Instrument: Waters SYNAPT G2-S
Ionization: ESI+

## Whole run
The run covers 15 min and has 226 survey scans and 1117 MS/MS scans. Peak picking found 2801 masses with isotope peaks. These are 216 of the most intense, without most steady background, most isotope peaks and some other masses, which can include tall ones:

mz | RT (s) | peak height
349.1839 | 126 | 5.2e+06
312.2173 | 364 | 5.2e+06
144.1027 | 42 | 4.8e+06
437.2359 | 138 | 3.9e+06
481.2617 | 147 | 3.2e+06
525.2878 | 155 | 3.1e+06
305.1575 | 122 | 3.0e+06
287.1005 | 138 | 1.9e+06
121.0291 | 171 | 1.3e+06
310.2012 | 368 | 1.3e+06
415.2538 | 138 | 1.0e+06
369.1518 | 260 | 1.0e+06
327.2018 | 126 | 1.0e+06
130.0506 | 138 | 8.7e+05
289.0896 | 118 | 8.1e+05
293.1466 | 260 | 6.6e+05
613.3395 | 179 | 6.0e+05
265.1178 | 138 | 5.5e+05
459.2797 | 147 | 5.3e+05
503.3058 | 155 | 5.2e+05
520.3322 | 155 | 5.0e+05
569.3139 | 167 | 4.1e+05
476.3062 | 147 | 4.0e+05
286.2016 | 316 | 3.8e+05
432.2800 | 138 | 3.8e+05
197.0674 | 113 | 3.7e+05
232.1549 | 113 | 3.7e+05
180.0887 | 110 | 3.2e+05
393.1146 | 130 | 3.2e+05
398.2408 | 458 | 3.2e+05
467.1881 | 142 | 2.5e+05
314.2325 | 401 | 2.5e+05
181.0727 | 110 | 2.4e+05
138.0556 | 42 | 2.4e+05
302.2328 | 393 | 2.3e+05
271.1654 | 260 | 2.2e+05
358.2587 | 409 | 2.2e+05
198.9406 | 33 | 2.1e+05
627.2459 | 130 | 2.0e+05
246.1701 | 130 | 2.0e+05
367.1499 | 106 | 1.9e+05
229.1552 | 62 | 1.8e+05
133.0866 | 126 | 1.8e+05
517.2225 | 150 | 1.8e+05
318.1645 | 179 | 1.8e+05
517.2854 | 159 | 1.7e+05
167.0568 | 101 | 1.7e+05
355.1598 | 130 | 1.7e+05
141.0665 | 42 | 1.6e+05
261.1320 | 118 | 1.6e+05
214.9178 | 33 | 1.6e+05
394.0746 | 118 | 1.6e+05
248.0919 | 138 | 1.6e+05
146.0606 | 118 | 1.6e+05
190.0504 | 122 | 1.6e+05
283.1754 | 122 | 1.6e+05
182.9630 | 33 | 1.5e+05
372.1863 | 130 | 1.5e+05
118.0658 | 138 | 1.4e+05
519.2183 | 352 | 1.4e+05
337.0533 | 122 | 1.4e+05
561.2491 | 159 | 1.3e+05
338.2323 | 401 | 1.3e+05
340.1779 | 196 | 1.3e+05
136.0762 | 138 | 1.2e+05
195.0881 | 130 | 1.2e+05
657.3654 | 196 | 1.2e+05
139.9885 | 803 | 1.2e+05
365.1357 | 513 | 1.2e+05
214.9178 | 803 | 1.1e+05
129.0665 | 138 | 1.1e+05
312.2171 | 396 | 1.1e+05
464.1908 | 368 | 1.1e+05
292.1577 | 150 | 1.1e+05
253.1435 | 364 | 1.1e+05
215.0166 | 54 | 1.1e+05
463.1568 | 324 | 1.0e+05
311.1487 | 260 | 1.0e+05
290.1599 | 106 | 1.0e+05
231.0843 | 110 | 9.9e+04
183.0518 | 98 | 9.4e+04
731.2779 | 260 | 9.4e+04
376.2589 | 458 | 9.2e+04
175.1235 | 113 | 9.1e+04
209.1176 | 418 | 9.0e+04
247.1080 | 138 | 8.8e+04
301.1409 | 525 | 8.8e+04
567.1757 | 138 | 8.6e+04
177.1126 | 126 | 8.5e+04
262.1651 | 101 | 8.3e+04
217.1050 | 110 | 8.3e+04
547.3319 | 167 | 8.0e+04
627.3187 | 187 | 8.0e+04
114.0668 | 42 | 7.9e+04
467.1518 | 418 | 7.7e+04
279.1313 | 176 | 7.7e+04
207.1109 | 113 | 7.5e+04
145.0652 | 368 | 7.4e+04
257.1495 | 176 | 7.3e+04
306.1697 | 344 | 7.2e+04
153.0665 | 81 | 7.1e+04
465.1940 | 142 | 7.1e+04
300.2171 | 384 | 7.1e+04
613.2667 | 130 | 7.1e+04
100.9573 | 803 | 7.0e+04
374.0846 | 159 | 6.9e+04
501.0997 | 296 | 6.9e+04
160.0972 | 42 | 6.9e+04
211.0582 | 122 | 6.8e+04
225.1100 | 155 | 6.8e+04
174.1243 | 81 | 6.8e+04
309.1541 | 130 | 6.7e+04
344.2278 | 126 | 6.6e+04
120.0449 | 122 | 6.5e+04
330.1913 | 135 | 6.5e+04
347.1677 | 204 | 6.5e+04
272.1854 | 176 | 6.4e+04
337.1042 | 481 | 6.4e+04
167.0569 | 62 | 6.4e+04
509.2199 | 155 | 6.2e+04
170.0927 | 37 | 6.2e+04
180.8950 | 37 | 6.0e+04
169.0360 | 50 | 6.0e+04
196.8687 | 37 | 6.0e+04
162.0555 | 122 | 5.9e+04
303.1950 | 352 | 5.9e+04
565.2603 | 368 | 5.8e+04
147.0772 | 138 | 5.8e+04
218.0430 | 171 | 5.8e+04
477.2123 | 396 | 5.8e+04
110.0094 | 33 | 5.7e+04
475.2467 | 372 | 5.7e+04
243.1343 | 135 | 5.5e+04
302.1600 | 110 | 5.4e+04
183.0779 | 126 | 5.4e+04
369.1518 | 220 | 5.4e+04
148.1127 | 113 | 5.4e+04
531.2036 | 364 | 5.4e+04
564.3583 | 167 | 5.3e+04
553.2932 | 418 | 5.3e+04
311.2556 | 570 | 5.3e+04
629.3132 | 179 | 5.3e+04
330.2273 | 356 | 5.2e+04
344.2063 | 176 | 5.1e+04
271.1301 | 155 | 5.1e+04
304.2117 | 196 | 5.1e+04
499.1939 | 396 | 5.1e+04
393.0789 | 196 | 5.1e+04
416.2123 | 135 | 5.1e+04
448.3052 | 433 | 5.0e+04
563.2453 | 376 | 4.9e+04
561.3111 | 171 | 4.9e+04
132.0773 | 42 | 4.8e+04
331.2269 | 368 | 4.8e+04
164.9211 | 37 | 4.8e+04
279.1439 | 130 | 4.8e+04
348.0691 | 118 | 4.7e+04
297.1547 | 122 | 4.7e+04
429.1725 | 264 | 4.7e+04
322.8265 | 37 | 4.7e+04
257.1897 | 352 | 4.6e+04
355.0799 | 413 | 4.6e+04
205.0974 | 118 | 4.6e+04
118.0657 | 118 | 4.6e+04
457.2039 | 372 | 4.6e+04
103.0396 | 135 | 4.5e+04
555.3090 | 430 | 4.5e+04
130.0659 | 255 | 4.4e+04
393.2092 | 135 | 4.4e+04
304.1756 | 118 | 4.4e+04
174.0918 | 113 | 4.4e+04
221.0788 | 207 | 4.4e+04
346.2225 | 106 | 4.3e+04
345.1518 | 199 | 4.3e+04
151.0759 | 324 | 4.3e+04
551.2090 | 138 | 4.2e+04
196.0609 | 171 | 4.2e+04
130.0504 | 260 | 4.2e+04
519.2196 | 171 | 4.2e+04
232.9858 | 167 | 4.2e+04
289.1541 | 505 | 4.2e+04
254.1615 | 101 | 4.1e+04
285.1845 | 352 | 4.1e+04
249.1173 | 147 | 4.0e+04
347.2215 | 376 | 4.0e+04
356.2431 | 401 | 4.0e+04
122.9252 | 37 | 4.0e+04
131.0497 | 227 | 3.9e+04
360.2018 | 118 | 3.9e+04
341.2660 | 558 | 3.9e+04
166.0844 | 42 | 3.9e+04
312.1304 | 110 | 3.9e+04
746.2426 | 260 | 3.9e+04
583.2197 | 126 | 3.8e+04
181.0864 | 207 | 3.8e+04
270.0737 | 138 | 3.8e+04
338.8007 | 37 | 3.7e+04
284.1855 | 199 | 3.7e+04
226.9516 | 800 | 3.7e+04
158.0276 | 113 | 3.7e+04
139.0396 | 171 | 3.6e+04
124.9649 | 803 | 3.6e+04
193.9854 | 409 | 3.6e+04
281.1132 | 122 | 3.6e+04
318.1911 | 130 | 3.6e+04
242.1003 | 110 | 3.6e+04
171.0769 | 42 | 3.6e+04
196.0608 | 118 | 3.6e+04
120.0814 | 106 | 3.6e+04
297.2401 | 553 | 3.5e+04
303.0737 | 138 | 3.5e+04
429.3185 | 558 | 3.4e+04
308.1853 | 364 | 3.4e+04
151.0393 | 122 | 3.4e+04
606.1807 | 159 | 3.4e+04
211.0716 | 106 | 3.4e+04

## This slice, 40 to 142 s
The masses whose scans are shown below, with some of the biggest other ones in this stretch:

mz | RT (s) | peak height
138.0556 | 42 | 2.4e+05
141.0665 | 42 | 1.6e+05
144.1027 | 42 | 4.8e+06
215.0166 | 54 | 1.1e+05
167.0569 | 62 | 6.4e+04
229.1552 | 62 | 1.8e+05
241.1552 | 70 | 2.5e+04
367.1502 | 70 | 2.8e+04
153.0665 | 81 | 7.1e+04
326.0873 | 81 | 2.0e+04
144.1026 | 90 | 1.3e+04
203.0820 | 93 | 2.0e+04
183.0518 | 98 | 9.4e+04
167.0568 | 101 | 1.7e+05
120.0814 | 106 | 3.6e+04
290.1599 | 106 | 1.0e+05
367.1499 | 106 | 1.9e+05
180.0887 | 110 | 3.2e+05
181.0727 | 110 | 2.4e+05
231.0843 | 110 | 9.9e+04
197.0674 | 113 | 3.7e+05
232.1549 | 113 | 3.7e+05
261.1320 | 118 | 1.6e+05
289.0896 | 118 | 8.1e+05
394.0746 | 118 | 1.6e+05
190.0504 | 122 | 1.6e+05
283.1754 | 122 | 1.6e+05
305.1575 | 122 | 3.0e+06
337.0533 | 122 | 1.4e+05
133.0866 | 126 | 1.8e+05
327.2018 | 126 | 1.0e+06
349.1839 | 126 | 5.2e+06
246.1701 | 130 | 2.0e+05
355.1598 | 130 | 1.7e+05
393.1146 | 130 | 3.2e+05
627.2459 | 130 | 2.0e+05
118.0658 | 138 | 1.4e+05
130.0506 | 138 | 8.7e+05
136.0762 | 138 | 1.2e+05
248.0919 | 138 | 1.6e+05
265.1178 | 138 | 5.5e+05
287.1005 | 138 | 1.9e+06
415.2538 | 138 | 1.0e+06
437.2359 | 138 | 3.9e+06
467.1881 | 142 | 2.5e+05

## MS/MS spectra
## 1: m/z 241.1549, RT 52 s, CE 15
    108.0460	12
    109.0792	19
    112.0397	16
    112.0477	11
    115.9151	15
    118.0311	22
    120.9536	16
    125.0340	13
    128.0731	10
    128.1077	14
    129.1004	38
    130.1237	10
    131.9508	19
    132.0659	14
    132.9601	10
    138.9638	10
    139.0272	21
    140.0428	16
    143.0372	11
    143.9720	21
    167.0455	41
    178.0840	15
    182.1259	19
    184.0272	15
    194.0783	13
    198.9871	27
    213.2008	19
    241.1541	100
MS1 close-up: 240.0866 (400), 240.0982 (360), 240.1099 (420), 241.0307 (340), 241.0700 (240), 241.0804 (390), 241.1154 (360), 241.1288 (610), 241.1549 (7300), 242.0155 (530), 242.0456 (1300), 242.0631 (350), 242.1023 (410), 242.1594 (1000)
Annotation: Ion formula C12H21N2O3+; adduct and structure open. This scan alone may not settle the call. Much of the strong signal is not assigned to this ion.

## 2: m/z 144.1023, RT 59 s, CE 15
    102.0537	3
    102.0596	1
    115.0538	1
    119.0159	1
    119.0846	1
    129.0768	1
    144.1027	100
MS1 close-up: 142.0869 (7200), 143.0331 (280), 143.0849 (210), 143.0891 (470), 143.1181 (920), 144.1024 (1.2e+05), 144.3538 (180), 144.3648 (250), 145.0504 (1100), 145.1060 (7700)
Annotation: Tentative composition C7H14NO2+.

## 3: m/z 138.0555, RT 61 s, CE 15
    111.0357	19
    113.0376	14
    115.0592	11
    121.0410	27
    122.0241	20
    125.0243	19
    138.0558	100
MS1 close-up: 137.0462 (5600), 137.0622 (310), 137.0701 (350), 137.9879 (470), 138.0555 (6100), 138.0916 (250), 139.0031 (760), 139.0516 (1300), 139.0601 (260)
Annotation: Ion formula C7H8NO2+; adduct and structure open. This scan alone may not settle the call.

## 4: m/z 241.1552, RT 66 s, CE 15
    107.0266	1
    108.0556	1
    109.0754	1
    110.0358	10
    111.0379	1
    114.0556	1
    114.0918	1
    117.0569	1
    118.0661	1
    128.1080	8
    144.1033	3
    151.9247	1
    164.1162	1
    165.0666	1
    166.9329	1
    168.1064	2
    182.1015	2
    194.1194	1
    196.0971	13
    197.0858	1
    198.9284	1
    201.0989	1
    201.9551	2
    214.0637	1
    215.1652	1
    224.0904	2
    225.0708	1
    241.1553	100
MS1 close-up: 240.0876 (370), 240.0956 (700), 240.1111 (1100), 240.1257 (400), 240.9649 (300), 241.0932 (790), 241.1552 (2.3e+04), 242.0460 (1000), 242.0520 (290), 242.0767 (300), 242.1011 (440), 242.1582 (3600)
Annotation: Tentative composition C12H21N2O3+. This scan alone may not settle the call.
Peaks:
  241.1553 C12H21N2O3+ precursor
  196.0971 C10H14NO3+ loss of C2H7N
  194.1194 C11H16NO2+ loss of CH5NO
  144.1033 C7H14NO2+ loss of C5H7NO
  128.1080 C7H14NO+
  118.0661 C8H8N+
  114.0918 C6H12NO+
  114.0556 C5H8NO2+
  109.0754 C6H9N2+

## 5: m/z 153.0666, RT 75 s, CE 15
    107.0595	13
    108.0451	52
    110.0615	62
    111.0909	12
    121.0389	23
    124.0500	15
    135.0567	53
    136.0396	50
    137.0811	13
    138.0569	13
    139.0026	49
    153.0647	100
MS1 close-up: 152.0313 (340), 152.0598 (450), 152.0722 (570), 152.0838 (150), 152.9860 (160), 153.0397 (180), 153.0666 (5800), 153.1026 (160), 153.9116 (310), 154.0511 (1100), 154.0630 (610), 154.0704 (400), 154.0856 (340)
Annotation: Ion C7H9N2O2+, likely [M+H]+ of C7H8N2O2; structure open.
Possible structures for C7H8N2O2 [M+H]+ (probability):
  N1-Methyl-2-pyridone-5-carboxamide, Cn1cc(C(N)=O)ccc1=O: 29%
  O=C1NN(O)C2=CC=CCC12: 4%
  3-Hydroxyphenylurea, NC(=O)Nc1cccc(O)c1: 3%
  something else: 64%
Peaks:
  153.0647 C7H9N2O2+ precursor
  136.0396 C7H6NO2+ loss of NH3
  135.0567 C7H7N2O+ loss of H2O
  121.0389 C6H5N2O+ loss of CH4O
  110.0615 C6H8NO+ loss of HNCO
  108.0451 C6H6NO+ loss of CH3NO
  107.0595 C6H7N2+ loss of CH2O2

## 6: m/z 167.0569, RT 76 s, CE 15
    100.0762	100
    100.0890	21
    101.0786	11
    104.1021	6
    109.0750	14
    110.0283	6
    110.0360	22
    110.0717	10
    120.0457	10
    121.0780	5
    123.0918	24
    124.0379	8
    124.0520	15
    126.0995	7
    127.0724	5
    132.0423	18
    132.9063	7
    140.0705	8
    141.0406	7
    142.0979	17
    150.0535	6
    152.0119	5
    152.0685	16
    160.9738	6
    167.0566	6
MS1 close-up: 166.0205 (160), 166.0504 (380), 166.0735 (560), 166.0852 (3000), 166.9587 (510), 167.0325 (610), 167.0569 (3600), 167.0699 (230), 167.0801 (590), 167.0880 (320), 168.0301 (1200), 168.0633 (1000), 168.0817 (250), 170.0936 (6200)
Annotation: Ion formula C6H7N4O2+; adduct and structure open. This scan alone may not settle the call. Much of the strong signal is not assigned to this ion. The spectrum may be mixed.

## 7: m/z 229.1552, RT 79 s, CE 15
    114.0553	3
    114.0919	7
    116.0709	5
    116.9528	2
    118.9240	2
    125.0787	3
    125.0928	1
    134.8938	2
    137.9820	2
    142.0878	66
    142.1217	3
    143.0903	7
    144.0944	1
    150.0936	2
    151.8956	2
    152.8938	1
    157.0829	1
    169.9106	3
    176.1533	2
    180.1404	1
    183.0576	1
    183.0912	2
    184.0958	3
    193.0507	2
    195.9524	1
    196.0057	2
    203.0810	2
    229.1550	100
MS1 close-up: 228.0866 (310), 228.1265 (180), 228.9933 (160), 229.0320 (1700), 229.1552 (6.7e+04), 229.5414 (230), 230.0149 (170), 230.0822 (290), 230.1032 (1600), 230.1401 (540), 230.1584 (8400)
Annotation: Ion formula C11H21N2O3+; adduct and structure open. This scan alone may not settle the call.

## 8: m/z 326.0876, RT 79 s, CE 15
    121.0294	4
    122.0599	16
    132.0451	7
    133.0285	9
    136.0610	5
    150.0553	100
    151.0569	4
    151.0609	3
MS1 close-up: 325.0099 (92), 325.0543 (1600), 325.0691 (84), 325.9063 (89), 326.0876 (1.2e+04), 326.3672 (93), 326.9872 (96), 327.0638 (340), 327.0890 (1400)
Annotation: Ion C14H16NO8+, likely [M+H]+ of C14H15NO8; structure open. Class: Organooxygen compounds.
Peaks:
  150.0553 C8H8NO2+
  136.0610 C4H10NO4+
  133.0285 C8H5O2+
  132.0451 C8H6NO+
  122.0599 C7H8NO+

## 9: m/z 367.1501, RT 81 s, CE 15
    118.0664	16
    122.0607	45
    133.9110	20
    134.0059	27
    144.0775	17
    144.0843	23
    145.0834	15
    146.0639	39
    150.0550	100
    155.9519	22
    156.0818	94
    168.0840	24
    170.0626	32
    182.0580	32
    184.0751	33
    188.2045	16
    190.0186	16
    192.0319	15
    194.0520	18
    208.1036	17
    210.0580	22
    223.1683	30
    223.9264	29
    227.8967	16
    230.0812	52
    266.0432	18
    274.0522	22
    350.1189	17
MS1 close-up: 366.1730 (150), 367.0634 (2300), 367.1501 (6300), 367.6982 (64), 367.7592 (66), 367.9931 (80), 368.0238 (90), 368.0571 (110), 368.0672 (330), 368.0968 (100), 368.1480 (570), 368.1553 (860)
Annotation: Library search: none. Formula: undetermined. Fragments with one fitting formula: 156.0818 C11H10N+, 118.0664 C8H8N+.

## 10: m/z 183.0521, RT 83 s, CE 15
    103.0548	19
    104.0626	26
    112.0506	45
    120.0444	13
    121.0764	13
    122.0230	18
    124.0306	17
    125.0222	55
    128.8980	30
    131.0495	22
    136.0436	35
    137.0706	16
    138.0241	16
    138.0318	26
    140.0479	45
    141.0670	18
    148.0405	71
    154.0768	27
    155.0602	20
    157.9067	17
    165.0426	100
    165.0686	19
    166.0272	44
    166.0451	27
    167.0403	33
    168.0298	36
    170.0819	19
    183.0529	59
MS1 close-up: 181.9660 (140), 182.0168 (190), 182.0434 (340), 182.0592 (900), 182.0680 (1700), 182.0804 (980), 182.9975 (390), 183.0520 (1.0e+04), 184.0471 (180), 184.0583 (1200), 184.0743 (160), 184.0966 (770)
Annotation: Tentative composition C6H7N4O3+. Much of the strong signal is not assigned to this ion.

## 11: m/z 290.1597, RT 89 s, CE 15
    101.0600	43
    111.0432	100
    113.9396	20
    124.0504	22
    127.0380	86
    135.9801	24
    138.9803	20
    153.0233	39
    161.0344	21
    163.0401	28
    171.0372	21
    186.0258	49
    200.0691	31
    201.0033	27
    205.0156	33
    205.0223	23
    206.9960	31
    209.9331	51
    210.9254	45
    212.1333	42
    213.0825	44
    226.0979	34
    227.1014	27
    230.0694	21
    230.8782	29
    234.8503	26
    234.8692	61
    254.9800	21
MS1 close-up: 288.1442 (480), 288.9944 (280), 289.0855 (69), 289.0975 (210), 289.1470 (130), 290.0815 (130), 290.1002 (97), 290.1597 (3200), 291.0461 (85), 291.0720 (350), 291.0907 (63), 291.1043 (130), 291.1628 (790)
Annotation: Tentative composition C13H24NO6+. This scan alone may not settle the call. Much of the strong signal is not assigned to this ion.

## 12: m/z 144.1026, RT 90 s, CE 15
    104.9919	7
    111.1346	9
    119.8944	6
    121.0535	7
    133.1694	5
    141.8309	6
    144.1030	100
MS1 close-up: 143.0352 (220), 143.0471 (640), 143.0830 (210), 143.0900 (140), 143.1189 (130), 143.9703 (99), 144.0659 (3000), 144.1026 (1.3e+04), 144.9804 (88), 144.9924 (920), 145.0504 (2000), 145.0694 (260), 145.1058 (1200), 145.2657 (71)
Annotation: Tentative composition C7H14NO2+. This scan alone may not settle the call.

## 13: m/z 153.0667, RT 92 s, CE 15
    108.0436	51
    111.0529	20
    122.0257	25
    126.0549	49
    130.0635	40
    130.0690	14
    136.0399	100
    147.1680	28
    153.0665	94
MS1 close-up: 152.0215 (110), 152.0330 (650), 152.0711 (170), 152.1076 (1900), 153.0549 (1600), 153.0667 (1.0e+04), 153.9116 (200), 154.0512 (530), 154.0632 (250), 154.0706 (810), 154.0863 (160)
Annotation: Tentatively N1-Methyl-4-pyridone-3-carboxamide, Cn1ccc(=O)c(C(N)=O)c1 (C7H8N2O2, [M+H]+).
Possible structures for C7H8N2O2 [M+H]+ (probability):
  N1-Methyl-4-pyridone-3-carboxamide, Cn1ccc(=O)c(C(N)=O)c1: 56%
  2-(3-methyl-5-oxopyrrol-2-ylidene)acetamide, CC1=CC(=O)NC1=CC(N)=O: 5%
  something else: 39%
Peaks:
  153.0665 C7H9N2O2+ precursor
  136.0399 C7H6NO2+ loss of NH3
  126.0549 C6H8NO2+ loss of HCN
  108.0436 C6H6NO+ loss of CH3NO

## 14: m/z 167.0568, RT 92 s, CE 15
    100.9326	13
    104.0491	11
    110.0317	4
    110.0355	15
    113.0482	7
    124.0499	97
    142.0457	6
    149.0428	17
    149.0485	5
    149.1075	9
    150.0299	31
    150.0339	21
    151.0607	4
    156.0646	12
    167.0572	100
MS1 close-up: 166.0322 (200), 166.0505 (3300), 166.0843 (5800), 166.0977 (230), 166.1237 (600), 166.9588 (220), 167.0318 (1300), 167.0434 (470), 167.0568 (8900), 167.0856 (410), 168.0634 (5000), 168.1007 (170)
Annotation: Ion C6H7N4O2+, likely [M+H]+ of C6H6N4O2; structure open.
Possible structures for C6H6N4O2 [M+H]+ (probability):
  1-Methylxanthine, Cn1c(=O)[nH]c2nc[nH]c2c1=O: 30%
  3-Methylxanthine, Cn1c(=O)[nH]c(=O)c2[nH]cnc21: 9%
  7-methylxanthine, Cn1cnc2nc(O)nc(O)c21: 4%
  something else: 57%
Peaks:
  167.0572 C6H7N4O2+ precursor
  150.0299 C6H4N3O2+ loss of NH3
  124.0499 C5H6N3O+ loss of HNCO
  110.0355 C4H4N3O+ loss of C2H3NO

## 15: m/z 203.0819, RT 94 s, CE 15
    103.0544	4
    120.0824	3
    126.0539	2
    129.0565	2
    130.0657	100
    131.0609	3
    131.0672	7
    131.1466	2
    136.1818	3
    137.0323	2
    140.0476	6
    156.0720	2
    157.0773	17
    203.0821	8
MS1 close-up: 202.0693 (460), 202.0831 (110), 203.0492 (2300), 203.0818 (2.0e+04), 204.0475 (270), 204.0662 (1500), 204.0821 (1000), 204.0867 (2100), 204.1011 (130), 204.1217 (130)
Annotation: Ion C11H11N2O2+, likely [M+H]+ of C11H10N2O2; structure open.
Possible structures for C11H10N2O2 [M+H]+ (probability):
  Imino-tryptophan, N=C(Cc1c[nH]c2ccccc12)C(=O)O: 9%
  2-(1H-1,4-benzodiazepin-3-yl)acetic acid, O=C(O)CC1=CNc2ccccc2C=N1: 3%
  something else: 88%
Peaks:
  203.0821 C11H11N2O2+ precursor
  157.0773 C10H9N2+ loss of CH2O2
  130.0657 C9H8N+ loss of C2H3NO2
  103.0544 C8H7+

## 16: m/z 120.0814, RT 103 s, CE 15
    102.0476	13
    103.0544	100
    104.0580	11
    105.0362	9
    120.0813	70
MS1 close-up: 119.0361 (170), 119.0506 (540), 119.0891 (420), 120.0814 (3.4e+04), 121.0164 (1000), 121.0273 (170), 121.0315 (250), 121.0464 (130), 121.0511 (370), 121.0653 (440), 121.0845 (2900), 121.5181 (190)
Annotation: Ion formula C8H10N+; adduct and structure open.
Peaks:
  120.0813 C8H10N+ precursor
  103.0544 C8H7+ loss of NH3

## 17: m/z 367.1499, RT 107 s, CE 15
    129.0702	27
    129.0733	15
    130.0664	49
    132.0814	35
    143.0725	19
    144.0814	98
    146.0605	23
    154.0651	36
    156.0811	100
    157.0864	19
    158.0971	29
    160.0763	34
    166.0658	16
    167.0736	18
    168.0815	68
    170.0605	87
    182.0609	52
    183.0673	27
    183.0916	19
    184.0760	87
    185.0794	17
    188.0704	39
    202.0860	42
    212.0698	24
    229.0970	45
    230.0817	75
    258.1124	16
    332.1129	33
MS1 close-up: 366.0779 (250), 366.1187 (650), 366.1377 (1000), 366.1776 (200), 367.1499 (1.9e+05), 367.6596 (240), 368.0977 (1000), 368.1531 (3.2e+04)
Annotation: Formula C17H22N2O7, ion [M+H]+. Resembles 1-beta-D-Glucopyranosyl-L-tryptophan (NC(Cc1cn(C2OC(CO)C(O)C(O)C2O)c2ccccc12)C(=O)O) but not peak for peak; possibly an isomer.
Peaks:
  332.1129 C17H18NO6+ loss of H2O + NH3
  258.1124 C15H16NO3+
  230.0817 C13H12NO3+
  229.0970 C13H13N2O2+
  202.0860 C12H12NO2+
  188.0704 C11H10NO2+
  184.0760 C12H10NO+
  183.0916 C12H11N2+
  182.0609 C12H8NO+
  170.0605 C11H8NO+
  168.0815 C12H10N+
  166.0658 C12H8N+
  160.0763 C10H10NO+
  158.0971 C11H12N+
  156.0811 C11H10N+
  146.0605 C9H8NO+
  144.0814 C10H10N+
  132.0814 C9H10N+
  130.0664 C9H8N+
  129.0702 C10H9+

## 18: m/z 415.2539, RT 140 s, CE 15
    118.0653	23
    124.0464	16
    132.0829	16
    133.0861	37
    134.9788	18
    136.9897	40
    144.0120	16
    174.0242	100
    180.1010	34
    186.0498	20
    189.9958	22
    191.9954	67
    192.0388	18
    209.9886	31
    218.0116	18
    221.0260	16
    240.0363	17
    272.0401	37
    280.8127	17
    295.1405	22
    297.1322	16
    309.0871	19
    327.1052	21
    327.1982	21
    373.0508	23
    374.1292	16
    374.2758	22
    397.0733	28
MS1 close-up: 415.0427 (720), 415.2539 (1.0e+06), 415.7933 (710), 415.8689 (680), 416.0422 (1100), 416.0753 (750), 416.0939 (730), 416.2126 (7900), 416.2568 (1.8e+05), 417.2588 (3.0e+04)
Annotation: Ion formula C18H39O10+; adduct and structure open. This scan alone may not settle the call. Much of the strong signal is not assigned to this ion.

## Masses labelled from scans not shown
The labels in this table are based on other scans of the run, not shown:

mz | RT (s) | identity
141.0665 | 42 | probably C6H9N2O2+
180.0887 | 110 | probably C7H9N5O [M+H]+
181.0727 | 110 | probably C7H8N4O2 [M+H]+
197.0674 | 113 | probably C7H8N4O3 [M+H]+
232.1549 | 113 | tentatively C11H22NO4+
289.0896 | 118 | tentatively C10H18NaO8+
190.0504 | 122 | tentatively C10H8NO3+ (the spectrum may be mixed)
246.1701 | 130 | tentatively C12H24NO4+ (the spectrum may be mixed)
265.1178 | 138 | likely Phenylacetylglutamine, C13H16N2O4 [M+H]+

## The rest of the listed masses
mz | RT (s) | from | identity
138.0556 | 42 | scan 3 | probably C7H8NO2+
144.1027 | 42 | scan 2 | tentatively C7H14NO2+
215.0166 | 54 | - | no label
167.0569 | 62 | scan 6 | probably C6H7N4O2+ (the spectrum may be mixed)
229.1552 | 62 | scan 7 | probably C11H21N2O3+
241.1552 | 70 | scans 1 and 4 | probably C12H21N2O3+ (the spectrum may be mixed)
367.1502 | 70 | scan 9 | no label
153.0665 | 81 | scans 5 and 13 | tentatively N1-Methyl-4-pyridone-3-carboxamide, C7H8N2O2 [M+H]+
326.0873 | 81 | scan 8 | probably C14H15NO8 [M+H]+
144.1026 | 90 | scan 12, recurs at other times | tentatively C7H14NO2+ (perhaps background, or a peak's tail)
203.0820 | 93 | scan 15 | probably C11H10N2O2 [M+H]+
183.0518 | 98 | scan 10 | tentatively C6H7N4O3+ (the spectrum may be mixed)
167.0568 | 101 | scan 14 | probably C6H6N4O2 [M+H]+
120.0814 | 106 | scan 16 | C8H10N+
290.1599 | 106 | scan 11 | tentatively C13H24NO6+ (the spectrum may be mixed)
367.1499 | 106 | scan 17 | tentatively 1-beta-D-Glucopyranosyl-L-tryptophan or an isomer, C17H22N2O7 [M+H]+
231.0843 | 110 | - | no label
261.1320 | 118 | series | likely a PEG-type polymer or detergent, one of a series with steps of C2H4O
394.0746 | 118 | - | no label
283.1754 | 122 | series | likely a PEG-type polymer or detergent, one of a series with steps of C2H4O
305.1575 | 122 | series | likely a PEG-type polymer or detergent, one of a series with steps of C2H4O
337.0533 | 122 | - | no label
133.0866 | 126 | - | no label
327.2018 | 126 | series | likely a PEG-type polymer or detergent, one of a series with steps of C2H4O
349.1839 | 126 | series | likely a PEG-type polymer or detergent, one of a series with steps of C2H4O
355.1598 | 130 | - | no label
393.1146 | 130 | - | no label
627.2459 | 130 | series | likely a PEG-type polymer or detergent, one of a series with steps of C2H4O
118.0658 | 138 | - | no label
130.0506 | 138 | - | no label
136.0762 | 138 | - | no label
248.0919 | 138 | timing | probably [M+H-NH3]+ of the molecule that gives 265.1178 (likely Phenylacetylglutamine)
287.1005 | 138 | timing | probably [M+Na]+ of the molecule that gives 265.1178 (likely Phenylacetylglutamine)
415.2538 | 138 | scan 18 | probably C18H39O10+ (the spectrum may be mixed), in a PEG-type series, so probably a contaminant
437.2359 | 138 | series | likely a PEG-type polymer or detergent, one of a series with steps of C2H4O
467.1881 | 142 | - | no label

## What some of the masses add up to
- At 138 s, 3 masses probably come from one molecule, likely Phenylacetylglutamine (C13H16N2O4): 265.1178 [M+H]+, 287.1005 [M+Na]+ and 248.0919 [M+H-NH3]+.